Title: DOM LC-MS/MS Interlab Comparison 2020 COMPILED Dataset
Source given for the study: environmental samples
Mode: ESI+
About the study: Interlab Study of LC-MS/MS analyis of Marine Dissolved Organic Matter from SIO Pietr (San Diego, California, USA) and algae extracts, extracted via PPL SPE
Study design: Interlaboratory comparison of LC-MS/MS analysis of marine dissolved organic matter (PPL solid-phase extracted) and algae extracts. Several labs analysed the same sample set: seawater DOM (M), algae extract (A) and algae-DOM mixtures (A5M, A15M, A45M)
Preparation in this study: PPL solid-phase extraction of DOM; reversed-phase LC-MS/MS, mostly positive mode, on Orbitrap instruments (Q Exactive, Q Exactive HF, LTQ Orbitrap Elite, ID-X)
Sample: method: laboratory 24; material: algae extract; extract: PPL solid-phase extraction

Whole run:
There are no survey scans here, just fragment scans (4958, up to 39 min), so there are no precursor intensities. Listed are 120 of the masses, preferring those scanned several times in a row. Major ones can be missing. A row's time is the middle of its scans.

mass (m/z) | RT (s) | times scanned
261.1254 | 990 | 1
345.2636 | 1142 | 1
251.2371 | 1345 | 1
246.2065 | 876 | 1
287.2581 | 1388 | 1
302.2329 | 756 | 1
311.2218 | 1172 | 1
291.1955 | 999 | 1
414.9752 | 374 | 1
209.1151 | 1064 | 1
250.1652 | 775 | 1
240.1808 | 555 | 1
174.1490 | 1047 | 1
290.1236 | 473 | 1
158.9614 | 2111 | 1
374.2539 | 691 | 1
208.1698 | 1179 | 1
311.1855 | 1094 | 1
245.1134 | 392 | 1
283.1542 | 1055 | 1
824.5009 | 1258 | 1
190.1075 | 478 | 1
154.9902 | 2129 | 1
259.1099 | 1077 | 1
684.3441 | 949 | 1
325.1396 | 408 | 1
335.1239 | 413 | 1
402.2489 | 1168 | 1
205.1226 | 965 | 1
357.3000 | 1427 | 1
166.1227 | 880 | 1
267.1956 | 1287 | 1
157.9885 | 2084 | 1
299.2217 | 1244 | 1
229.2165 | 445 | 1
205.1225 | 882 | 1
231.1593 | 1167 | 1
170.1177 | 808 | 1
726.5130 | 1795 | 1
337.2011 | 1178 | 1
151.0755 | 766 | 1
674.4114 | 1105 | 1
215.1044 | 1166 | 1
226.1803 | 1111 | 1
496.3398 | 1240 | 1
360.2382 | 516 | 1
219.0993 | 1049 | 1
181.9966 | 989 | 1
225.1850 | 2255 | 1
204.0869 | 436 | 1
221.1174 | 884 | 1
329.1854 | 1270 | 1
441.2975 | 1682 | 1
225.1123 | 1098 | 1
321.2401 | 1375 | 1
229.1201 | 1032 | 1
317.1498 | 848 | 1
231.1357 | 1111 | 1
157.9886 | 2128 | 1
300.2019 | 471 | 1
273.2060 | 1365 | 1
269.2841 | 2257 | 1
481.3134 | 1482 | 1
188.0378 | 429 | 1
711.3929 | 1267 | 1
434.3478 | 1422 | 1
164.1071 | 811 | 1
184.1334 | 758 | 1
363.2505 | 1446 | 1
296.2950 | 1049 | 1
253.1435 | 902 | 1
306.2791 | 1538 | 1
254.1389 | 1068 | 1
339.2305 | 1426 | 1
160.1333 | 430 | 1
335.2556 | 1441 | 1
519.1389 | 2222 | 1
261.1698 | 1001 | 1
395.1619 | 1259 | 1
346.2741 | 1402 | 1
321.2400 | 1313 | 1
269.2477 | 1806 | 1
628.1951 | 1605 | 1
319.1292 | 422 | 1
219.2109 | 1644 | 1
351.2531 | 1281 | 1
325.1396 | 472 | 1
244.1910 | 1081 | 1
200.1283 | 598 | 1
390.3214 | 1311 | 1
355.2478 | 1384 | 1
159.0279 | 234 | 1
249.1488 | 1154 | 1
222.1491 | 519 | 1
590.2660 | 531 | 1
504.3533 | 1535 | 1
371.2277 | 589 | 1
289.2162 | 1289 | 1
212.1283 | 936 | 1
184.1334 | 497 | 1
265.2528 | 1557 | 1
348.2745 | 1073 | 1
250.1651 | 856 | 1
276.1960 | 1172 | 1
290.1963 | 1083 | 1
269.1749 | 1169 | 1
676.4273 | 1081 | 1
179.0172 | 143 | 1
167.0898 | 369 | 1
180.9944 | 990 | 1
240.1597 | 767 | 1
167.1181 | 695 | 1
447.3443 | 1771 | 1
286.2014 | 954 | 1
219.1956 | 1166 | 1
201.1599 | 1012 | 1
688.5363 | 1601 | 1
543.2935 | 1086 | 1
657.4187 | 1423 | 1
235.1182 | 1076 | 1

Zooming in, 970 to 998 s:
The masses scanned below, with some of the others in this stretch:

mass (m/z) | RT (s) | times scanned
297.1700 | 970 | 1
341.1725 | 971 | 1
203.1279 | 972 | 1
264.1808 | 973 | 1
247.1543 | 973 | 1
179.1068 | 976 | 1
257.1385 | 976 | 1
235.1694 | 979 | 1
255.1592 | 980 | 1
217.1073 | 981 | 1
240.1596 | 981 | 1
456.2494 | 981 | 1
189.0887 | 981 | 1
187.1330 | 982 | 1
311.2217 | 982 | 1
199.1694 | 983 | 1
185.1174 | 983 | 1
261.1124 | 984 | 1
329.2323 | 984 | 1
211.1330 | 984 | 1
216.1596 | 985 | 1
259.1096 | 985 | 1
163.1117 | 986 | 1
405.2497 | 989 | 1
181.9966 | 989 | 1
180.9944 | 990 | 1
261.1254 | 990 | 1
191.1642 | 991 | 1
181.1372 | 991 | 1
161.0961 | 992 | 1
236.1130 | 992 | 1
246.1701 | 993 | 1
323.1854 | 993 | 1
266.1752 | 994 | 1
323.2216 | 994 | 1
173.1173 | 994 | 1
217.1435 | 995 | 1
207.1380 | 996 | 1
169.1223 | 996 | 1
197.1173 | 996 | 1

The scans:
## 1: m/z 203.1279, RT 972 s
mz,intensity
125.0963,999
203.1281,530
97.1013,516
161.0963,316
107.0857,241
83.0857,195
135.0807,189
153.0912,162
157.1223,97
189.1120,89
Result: Tentatively COC(=O)CCCCCCCC(=O)O or a related isomer (C10H18O4, [M+H]+).
Assigned peaks:
  83.0857 C6H11+
  97.1013 C7H13+
  107.0857 C8H11+
  125.0963 C8H13O+
  135.0807 C9H11O+
  153.0912 C9H13O2+
  157.1223 C9H17O2+
  189.1120 C9H17O4+
  203.1281 precursor
Ranked candidates for C10H18O4 [M+H]+:
  0.38 COC(=O)CCCCCCCC(=O)O
  0.09 Sebacic acid, O=C(O)CCCCCCCCC(=O)O
  0.53 other

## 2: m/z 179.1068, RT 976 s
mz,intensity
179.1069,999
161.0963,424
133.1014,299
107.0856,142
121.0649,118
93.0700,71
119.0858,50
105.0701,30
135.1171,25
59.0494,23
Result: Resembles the [M+H]+ spectrum of Loliolide (CC1(C)CC(O)CC2(C)OC(=O)C=C12, m/z 197.1172); the precursor differs by -H2O. That gives C11H15O2+. Probably water lost: an anhydro form, or an in-source dehydration ion of the same compound; the site is not known. The scaffold is a hypothesis.
Assigned peaks:
  93.0700 C7H9+
  105.0701 C8H9+
  107.0856 C8H11+
  119.0858 C9H11+
  121.0649 C8H9O+
  133.1014 C10H13+
  135.1171 C10H15+
  161.0963 C11H13O+
  179.1069 precursor

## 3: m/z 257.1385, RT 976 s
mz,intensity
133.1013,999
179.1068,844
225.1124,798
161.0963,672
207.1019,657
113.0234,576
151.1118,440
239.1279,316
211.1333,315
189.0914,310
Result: Likely formula C13H20O5 ([M+H]+, ion C13H21O5+).
Assigned peaks:
  113.0234 C5H5O3+
  133.1013 C10H13+
  151.1118 C10H15O+
  161.0963 C11H13O+
  179.1068 C11H15O2+
  189.0914 C12H13O2+
  207.1019 C12H15O3+
  211.1333 C12H19O3+
  225.1124 C12H17O4+
  239.1279 C13H19O4+

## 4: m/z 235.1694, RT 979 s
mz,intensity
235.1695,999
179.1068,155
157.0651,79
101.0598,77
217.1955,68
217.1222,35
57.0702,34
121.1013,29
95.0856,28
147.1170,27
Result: Likely formula C15H22O2 ([M+H]+, ion C15H23O2+). A better scan would help confirm this.
Assigned peaks:
  57.0702 C4H9+
  95.0856 C7H11+
  101.0598 C5H9O2+
  147.1170 C11H15+
  179.1068 C11H15O2+
  235.1695 precursor
Ranked candidates for C15H22O2 [M+H]+:
  0.25 3,5-Ditert-butyl-4-hydroxybenzaldehyde, CC(C)(C)c1cc(C=O)cc(C(C)(C)C)c1O
  0.06 3,5-Di-tert-butylsalicylaldehyde, CC(C)(C)c1cc(C=O)c(O)c(C(C)(C)C)c1
  0.69 other

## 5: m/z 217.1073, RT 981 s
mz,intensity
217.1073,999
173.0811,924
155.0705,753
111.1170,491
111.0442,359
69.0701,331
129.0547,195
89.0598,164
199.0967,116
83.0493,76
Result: Tentative composition C10H17O5+.
Assigned peaks:
  69.0701 C5H9+
  83.0493 C5H7O+
  89.0598 C4H9O2+
  111.0442 C6H7O2+
  111.1170 C8H15+
  129.0547 C6H9O3+
  155.0705 C8H11O3+
  173.0811 C8H13O4+
  199.0967 C10H15O4+
  217.1073 precursor

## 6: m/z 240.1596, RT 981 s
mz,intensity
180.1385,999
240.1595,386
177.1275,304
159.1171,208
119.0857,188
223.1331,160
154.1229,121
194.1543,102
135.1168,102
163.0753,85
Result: Ion formula C13H22NO3+; adduct and structure open.
Assigned peaks:
  119.0857 C9H11+
  135.1168 C10H15+
  154.1229 C9H16NO+
  159.1171 C12H15+
  163.0753 C10H11O2+
  177.1275 C12H17O+
  180.1385 C11H18NO+
  194.1543 C12H20NO+
  223.1331 C13H19O3+
  240.1595 precursor

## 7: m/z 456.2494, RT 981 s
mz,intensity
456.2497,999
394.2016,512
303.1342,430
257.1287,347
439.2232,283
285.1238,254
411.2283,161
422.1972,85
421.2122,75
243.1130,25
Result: Ion formula C25H34N3O5+; adduct and structure open.
Assigned peaks:
  243.1130 C14H15N2O2+
  257.1287 C15H17N2O2+
  285.1238 C16H17N2O3+
  303.1342 C16H19N2O4+
  394.2016 C24H28NO4+
  411.2283 C24H31N2O4+
  421.2122 C25H29N2O4+
  439.2232 C25H31N2O5+
  456.2497 precursor

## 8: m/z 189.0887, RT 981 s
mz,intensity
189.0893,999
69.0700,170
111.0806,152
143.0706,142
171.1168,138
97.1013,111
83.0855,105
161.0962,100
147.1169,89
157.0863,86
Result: Likely formula C10H14O2 ([M+Na]+, ion C10H14NaO2+). Another ion of the same compound would help confirm this.
Assigned peaks:
  69.0700 C5H9+
  83.0855 C6H11+
  97.1013 C7H13+
  111.0806 C7H11O+
  189.0893 precursor

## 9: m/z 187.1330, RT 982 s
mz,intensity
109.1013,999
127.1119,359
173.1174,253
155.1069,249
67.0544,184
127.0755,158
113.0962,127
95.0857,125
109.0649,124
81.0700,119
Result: Ion formula C10H19O3+; adduct and structure open.
Assigned peaks:
  67.0544 C5H7+
  81.0700 C6H9+
  95.0857 C7H11+
  109.0649 C7H9O+
  109.1013 C8H13+
  113.0962 C7H13O+
  127.0755 C7H11O2+
  127.1119 C8H15O+
  155.1069 C9H15O2+
  173.1174 C9H17O3+

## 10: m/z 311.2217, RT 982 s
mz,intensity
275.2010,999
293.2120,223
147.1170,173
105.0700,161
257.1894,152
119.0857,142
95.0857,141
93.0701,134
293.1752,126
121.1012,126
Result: Ion formula C18H31O4+; adduct and structure open. Class: Fatty Acyls.
Assigned peaks:
  93.0701 C7H9+
  95.0857 C7H11+
  105.0700 C8H9+
  119.0857 C9H11+
  147.1170 C11H15+
  257.1894 C18H25O+
  275.2010 C18H27O2+
  293.2120 C18H29O3+

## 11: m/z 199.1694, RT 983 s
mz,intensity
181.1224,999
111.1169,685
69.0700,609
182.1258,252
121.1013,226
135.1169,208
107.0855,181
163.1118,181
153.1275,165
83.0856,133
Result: Tentatively 5-Dodecanolide, CCCCCCCC1CCCC(=O)O1 (C12H22O2, [M+H]+). Class: Lactones.
Assigned peaks:
  69.0700 C5H9+
  83.0856 C6H11+
  107.0855 C8H11+
  111.1169 C8H15+
  135.1169 C10H15+
  153.1275 C10H17O+
Ranked candidates for C12H22O2 [M+H]+:
  0.57 5-Dodecanolide, CCCCCCCC1CCCC(=O)O1
  0.43 other

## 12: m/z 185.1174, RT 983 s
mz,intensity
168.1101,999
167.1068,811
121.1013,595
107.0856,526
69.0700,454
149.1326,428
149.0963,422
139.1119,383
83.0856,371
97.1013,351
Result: Likely formula C10H16O3 ([M+H]+, ion C10H17O3+).
Assigned peaks:
  69.0700 C5H9+
  83.0856 C6H11+
  97.1013 C7H13+
  107.0856 C8H11+
  139.1119 C9H15O+
  149.0963 C10H13O+
  167.1068 C10H15O2+

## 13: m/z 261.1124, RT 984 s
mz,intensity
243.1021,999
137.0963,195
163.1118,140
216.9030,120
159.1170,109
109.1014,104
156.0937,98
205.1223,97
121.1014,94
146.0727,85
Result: Ion formula C15H17O4+; adduct and structure open.
Assigned peaks:
  109.1014 C8H13+
  137.0963 C9H13O+
  159.1170 C12H15+
  163.1118 C11H15O+
  205.1223 C13H17O2+
  243.1021 C15H15O3+

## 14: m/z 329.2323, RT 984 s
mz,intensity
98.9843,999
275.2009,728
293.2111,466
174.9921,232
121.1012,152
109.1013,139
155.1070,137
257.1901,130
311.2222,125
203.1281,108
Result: Ion formula C18H33O5+; adduct and structure open.
Assigned peaks:
  109.1013 C8H13+
  155.1070 C9H15O2+
  203.1281 C10H19O4+
  257.1901 C18H25O+
  275.2009 C18H27O2+
  293.2111 C18H29O3+
  311.2222 C18H31O4+

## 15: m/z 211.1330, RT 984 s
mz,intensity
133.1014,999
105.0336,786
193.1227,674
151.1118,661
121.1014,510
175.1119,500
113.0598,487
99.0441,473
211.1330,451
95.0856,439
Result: Likely formula C12H18O3 ([M+H]+, ion C12H19O3+).
Assigned peaks:
  95.0856 C7H11+
  99.0441 C5H7O2+
  105.0336 C7H5O+
  113.0598 C6H9O2+
  133.1014 C10H13+
  151.1118 C10H15O+
  175.1119 C12H15O+
  193.1227 C12H17O2+
  211.1330 precursor

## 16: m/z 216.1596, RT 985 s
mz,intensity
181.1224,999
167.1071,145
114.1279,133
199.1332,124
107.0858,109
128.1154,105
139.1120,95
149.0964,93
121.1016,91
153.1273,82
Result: Likely formula C11H18O3 ([M+NH4]+, ion C11H22NO3+).
Assigned peaks:
  107.0858 C8H11+
  139.1120 C9H15O+
  149.0964 C10H13O+
  153.1273 C10H17O+
  167.1071 C10H15O2+
  181.1224 C11H17O2+
  199.1332 C11H19O3+

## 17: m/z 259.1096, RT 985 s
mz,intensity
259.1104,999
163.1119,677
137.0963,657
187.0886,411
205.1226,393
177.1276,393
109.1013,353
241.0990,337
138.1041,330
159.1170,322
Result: Tentative composition C13H20ClO3+.
Assigned peaks:
  109.1013 C8H13+
  137.0963 C9H13O+
  159.1170 C12H15+
  163.1119 C11H15O+
  177.1276 C12H17O+
  187.0886 C10H16ClO+
  205.1226 C13H17O2+
  241.0990 C13H18ClO2+
  259.1104 precursor

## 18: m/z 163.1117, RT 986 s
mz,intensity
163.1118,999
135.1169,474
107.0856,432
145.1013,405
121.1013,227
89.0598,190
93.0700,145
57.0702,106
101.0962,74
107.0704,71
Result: Ion formula C11H15O+; adduct and structure open. May be an in-source fragment.
Assigned peaks:
  57.0702 C4H9+
  93.0700 C7H9+
  107.0856 C8H11+
  135.1169 C10H15+
  145.1013 C11H13+
  163.1118 precursor

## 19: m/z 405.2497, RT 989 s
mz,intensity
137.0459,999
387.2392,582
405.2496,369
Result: Likely formula C21H32N4O4 ([M+H]+, ion C21H33N4O4+).
Assigned peaks:
  137.0459 C5H5N4O+
  387.2392 C21H31N4O3+
  405.2496 precursor
Ranked candidates for C21H32N4O4 [M+H]+:
  0.07 O=C(O)CCCCCCCCCCCCCCC(=O)n1cnc2c(=O)[nH]cnc21 (in silico)
  0.03 CCCCCCC(C(=O)CCCCCCCC(=O)O)n1cnc2c(=O)[nH]cnc21 (in silico)
  0.90 other

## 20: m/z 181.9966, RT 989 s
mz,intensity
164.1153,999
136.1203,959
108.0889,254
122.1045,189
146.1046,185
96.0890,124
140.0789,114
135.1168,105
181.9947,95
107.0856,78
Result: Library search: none. No confident formula.

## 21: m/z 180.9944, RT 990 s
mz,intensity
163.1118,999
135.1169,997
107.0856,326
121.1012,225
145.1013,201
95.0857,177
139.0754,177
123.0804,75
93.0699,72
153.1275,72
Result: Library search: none. No confident formula.

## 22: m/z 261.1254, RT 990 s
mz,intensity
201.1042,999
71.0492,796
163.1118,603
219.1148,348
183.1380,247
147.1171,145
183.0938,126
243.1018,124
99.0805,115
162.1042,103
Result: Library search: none. Ranked ion formulas (unconfirmed): C12H22O4P+, score 0.37. Mass differences fit C2H2O to 219.1148, C2H4O2 to 201.1042. By mass alone: 163.1118 C11H15O+, 147.1171 C11H15+, 99.0805 C6H11O+, 71.0492 C4H7O+.

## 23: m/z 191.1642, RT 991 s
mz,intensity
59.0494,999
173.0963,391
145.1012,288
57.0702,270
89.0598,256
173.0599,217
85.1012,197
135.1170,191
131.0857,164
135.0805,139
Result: Likely formula C10H22O3 ([M+H]+, ion C10H23O3+).
Assigned peaks:
  57.0702 C4H9+
  59.0494 C3H7O+
  85.1012 C6H13+
  89.0598 C4H9O2+

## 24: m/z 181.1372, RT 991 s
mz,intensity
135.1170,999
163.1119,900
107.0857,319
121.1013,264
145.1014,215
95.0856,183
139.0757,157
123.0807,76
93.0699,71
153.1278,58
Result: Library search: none. No confident formula.

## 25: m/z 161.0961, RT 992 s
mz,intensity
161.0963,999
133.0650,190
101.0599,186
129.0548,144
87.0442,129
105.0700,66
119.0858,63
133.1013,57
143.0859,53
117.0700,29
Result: Ion formula C11H13O+; adduct and structure open.
Assigned peaks:
  105.0700 C8H9+
  117.0700 C9H9+
  119.0858 C9H11+
  133.0650 C9H9O+
  133.1013 C10H13+
  143.0859 C11H11+
  161.0963 precursor

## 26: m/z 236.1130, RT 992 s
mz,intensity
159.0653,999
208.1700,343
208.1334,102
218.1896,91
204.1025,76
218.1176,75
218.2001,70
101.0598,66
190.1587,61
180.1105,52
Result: [M+NH4]+ of C9H14O6, probably triacetin, CC(=O)OCC(COC(C)=O)OC(C)=O. A better scan would help confirm this.
Assigned peaks:
  101.0598 C5H9O2+
  159.0653 C7H11O4+
Ranked candidates for C9H14O6 [M+NH4]+:
  0.73 triacetin, CC(=O)OCC(COC(C)=O)OC(C)=O
  0.07 1,1-diacetyloxypropan-2-yl acetate, CC(=O)OC(C)C(OC(C)=O)OC(C)=O
  0.20 other

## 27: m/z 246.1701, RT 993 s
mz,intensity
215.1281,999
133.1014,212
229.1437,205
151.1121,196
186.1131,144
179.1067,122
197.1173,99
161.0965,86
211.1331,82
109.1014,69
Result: Ion formula C12H24NO4+; adduct and structure open.
Assigned peaks:
  109.1014 C8H13+
  133.1014 C10H13+
  151.1121 C10H15O+
  161.0965 C11H13O+
  179.1067 C11H15O2+
  186.1131 C9H16NO3+
  197.1173 C11H17O3+
  211.1331 C12H19O3+
  215.1281 C11H19O4+
  229.1437 C12H21O4+

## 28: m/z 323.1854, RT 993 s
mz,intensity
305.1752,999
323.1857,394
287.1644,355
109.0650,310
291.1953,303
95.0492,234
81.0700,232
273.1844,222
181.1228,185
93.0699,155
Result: Ion formula C18H27O5+; adduct and structure open.
Assigned peaks:
  81.0700 C6H9+
  93.0699 C7H9+
  95.0492 C6H7O+
  109.0650 C7H9O+
  181.1228 C11H17O2+
  287.1644 C18H23O3+
  305.1752 C18H25O4+
  323.1857 precursor

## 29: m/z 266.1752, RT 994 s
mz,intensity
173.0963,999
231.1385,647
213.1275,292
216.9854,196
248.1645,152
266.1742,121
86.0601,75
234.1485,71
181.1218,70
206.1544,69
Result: Ion formula C15H24NO3+; adduct and structure open.
Assigned peaks:
  173.0963 C12H13O+
  181.1218 C11H17O2+
  206.1544 C13H20NO+
  213.1275 C15H17O+
  231.1385 C15H19O2+
  234.1485 C14H20NO2+
  248.1645 C15H22NO2+
  266.1742 precursor

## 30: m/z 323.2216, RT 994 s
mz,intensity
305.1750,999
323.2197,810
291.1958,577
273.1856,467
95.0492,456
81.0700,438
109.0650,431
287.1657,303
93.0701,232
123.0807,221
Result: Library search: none. No confident formula. Mass differences fit CH4O to 291.1958. By mass alone: 123.0807 C8H11O+, 109.0650 C7H9O+, 95.0492 C6H7O+, 93.0701 C7H9+, 81.0700 C6H9+.

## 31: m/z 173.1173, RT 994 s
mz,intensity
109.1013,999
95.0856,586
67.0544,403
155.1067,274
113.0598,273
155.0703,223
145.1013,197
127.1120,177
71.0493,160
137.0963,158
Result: Ion formula C9H17O3+; adduct and structure open.
Assigned peaks:
  67.0544 C5H7+
  71.0493 C4H7O+
  95.0856 C7H11+
  109.1013 C8H13+
  113.0598 C6H9O2+
  127.1120 C8H15O+
  137.0963 C9H13O+
  155.1067 C9H15O2+

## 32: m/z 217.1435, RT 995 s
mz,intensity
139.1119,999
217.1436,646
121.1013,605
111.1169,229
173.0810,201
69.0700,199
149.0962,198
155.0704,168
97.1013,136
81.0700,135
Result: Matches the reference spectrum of 10-Methoxy-10-oxodecanoic acid. Formula C11H20O4, ion [M+H]+, structure COC(=O)CCCCCCCCC(=O)O. In shorthand, FA 10:1;O2 methyl ester.
Assigned peaks:
  69.0700 C5H9+
  81.0700 C6H9+
  97.1013 C7H13+
  111.1169 C8H15+
  139.1119 C9H15O+
  149.0962 C10H13O+
  217.1436 precursor

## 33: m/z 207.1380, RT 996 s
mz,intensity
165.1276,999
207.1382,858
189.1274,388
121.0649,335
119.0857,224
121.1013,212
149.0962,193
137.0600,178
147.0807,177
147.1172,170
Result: Ion formula C13H19O2+; adduct and structure open.
Assigned peaks:
  119.0857 C9H11+
  121.0649 C8H9O+
  137.0600 C8H9O2+
  147.0807 C10H11O+
  147.1172 C11H15+
  149.0962 C10H13O+
  165.1276 C11H17O+
  189.1274 C13H17O+
  207.1382 precursor
Ranked candidates for C13H18O2 [M+H]+:
  0.11 4-Oxo-b-ionone, CC(=O)C=CC1=C(C)C(=O)CCC1(C)C
  0.06 3,5,5-trimethyl-4-[(E)-3-oxobut-1-enyl]cyclohex-2-en-1-one, CC(=O)C=CC1C(C)=CC(=O)CC1(C)C
  0.83 other

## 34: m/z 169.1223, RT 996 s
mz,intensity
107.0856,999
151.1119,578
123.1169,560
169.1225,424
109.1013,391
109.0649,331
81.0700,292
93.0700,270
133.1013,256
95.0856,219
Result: Ion formula C10H17O2+; adduct and structure open.
Assigned peaks:
  81.0700 C6H9+
  93.0700 C7H9+
  95.0856 C7H11+
  107.0856 C8H11+
  109.0649 C7H9O+
  109.1013 C8H13+
  123.1169 C9H15+
  133.1013 C10H13+
  151.1119 C10H15O+
  169.1225 precursor

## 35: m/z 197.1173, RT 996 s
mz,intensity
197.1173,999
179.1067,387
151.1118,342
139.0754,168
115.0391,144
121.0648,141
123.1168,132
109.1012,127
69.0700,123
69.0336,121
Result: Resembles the [M+H-H2O]+ spectrum of 5-(6-Methyl-6-hydroxyheptyl)furan-2(5H)-one (CC(C)(O)CCCCCC1C=CC(=O)O1, m/z 195.1380); the precursor differs by +O -CH2. Ion formula C11H17O3+. The formula is firmer than the structure.
Assigned peaks:
  69.0336 C4H5O+
  69.0700 C5H9+
  109.1012 C8H13+
  115.0391 C5H7O3+
  121.0648 C8H9O+
  123.1168 C9H15+
  139.0754 C8H11O2+
  151.1118 C10H15O+
  179.1067 C11H15O2+
  197.1173 precursor

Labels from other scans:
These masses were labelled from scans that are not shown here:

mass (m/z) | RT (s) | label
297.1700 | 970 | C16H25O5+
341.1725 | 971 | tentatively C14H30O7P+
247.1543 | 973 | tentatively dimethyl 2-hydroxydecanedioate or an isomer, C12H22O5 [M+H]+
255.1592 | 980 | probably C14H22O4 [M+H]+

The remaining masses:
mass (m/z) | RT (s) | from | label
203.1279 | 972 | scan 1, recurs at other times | tentatively COC(=O)CCCCCCCC(=O)O or an isomer, C10H18O4 [M+H]+ (perhaps background, or a peak's tail)
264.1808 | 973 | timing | probably [M+NH4]+ of the molecule that gives 247.1543 (tentatively dimethyl 2-hydroxydecanedioate or an isomer)
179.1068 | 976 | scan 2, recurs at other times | C11H15O2+ (perhaps background, or a peak's tail)
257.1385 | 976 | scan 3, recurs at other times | probably C13H20O5 [M+H]+ (perhaps background, or a peak's tail)
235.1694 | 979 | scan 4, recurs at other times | probably C15H22O2 [M+H]+ (perhaps background, or a peak's tail)
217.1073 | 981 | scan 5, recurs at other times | tentatively C10H17O5+ (perhaps background, or a peak's tail)
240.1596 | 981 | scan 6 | C13H22NO3+
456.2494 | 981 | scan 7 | C25H34N3O5+
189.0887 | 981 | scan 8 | probably C10H14O2 [M+Na]+
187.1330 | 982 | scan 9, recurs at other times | C10H19O3+ (perhaps background, or a peak's tail)
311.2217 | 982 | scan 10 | C18H31O4+
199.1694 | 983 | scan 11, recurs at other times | tentatively 5-Dodecanolide, C12H22O2 [M+H]+ (perhaps background, or a peak's tail)
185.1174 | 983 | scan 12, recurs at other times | probably C10H16O3 [M+H]+ (perhaps background, or a peak's tail)
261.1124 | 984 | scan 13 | C15H17O4+
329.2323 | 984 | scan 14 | C18H33O5+
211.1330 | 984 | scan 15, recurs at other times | probably C12H18O3 [M+H]+ (perhaps background, or a peak's tail)
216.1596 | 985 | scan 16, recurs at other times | probably C11H18O3 [M+NH4]+ (perhaps background, or a peak's tail)
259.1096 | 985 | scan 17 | tentatively C13H20ClO3+
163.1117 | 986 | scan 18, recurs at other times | C11H15O+ (perhaps background, or a peak's tail)
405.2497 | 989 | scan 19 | probably C21H32N4O4 [M+H]+
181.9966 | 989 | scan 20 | not assigned
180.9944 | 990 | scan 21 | not assigned
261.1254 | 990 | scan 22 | not assigned
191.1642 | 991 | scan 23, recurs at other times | probably C10H22O3 [M+H]+ (perhaps background, or a peak's tail)
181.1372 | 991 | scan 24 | not assigned
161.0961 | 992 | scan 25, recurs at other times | C11H13O+ (perhaps background, or a peak's tail)
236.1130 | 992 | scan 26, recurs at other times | likely triacetin, C9H14O6 [M+NH4]+ (perhaps background, or a peak's tail)
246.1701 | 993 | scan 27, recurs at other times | C12H24NO4+ (perhaps background, or a peak's tail)
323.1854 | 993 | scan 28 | C18H27O5+
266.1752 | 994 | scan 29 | C15H24NO3+
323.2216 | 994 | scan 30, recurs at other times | not assigned (perhaps background, or a peak's tail)
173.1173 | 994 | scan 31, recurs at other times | C9H17O3+ (perhaps background, or a peak's tail)
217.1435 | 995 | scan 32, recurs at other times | putatively 10-Methoxy-10-oxodecanoic acid, C11H20O4 [M+H]+, usually a lab contaminant (perhaps background, or a peak's tail)
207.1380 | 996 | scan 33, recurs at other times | C13H19O2+ (perhaps background, or a peak's tail)
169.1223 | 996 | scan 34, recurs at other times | C10H17O2+ (perhaps background, or a peak's tail)
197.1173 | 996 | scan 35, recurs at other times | C11H17O3+ (perhaps background, or a peak's tail)

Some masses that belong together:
- At 973 s, 2 masses probably come from one molecule, tentatively dimethyl 2-hydroxydecanedioate or an isomer (C12H22O5): 247.1543 [M+H]+ and 264.1808 [M+NH4]+.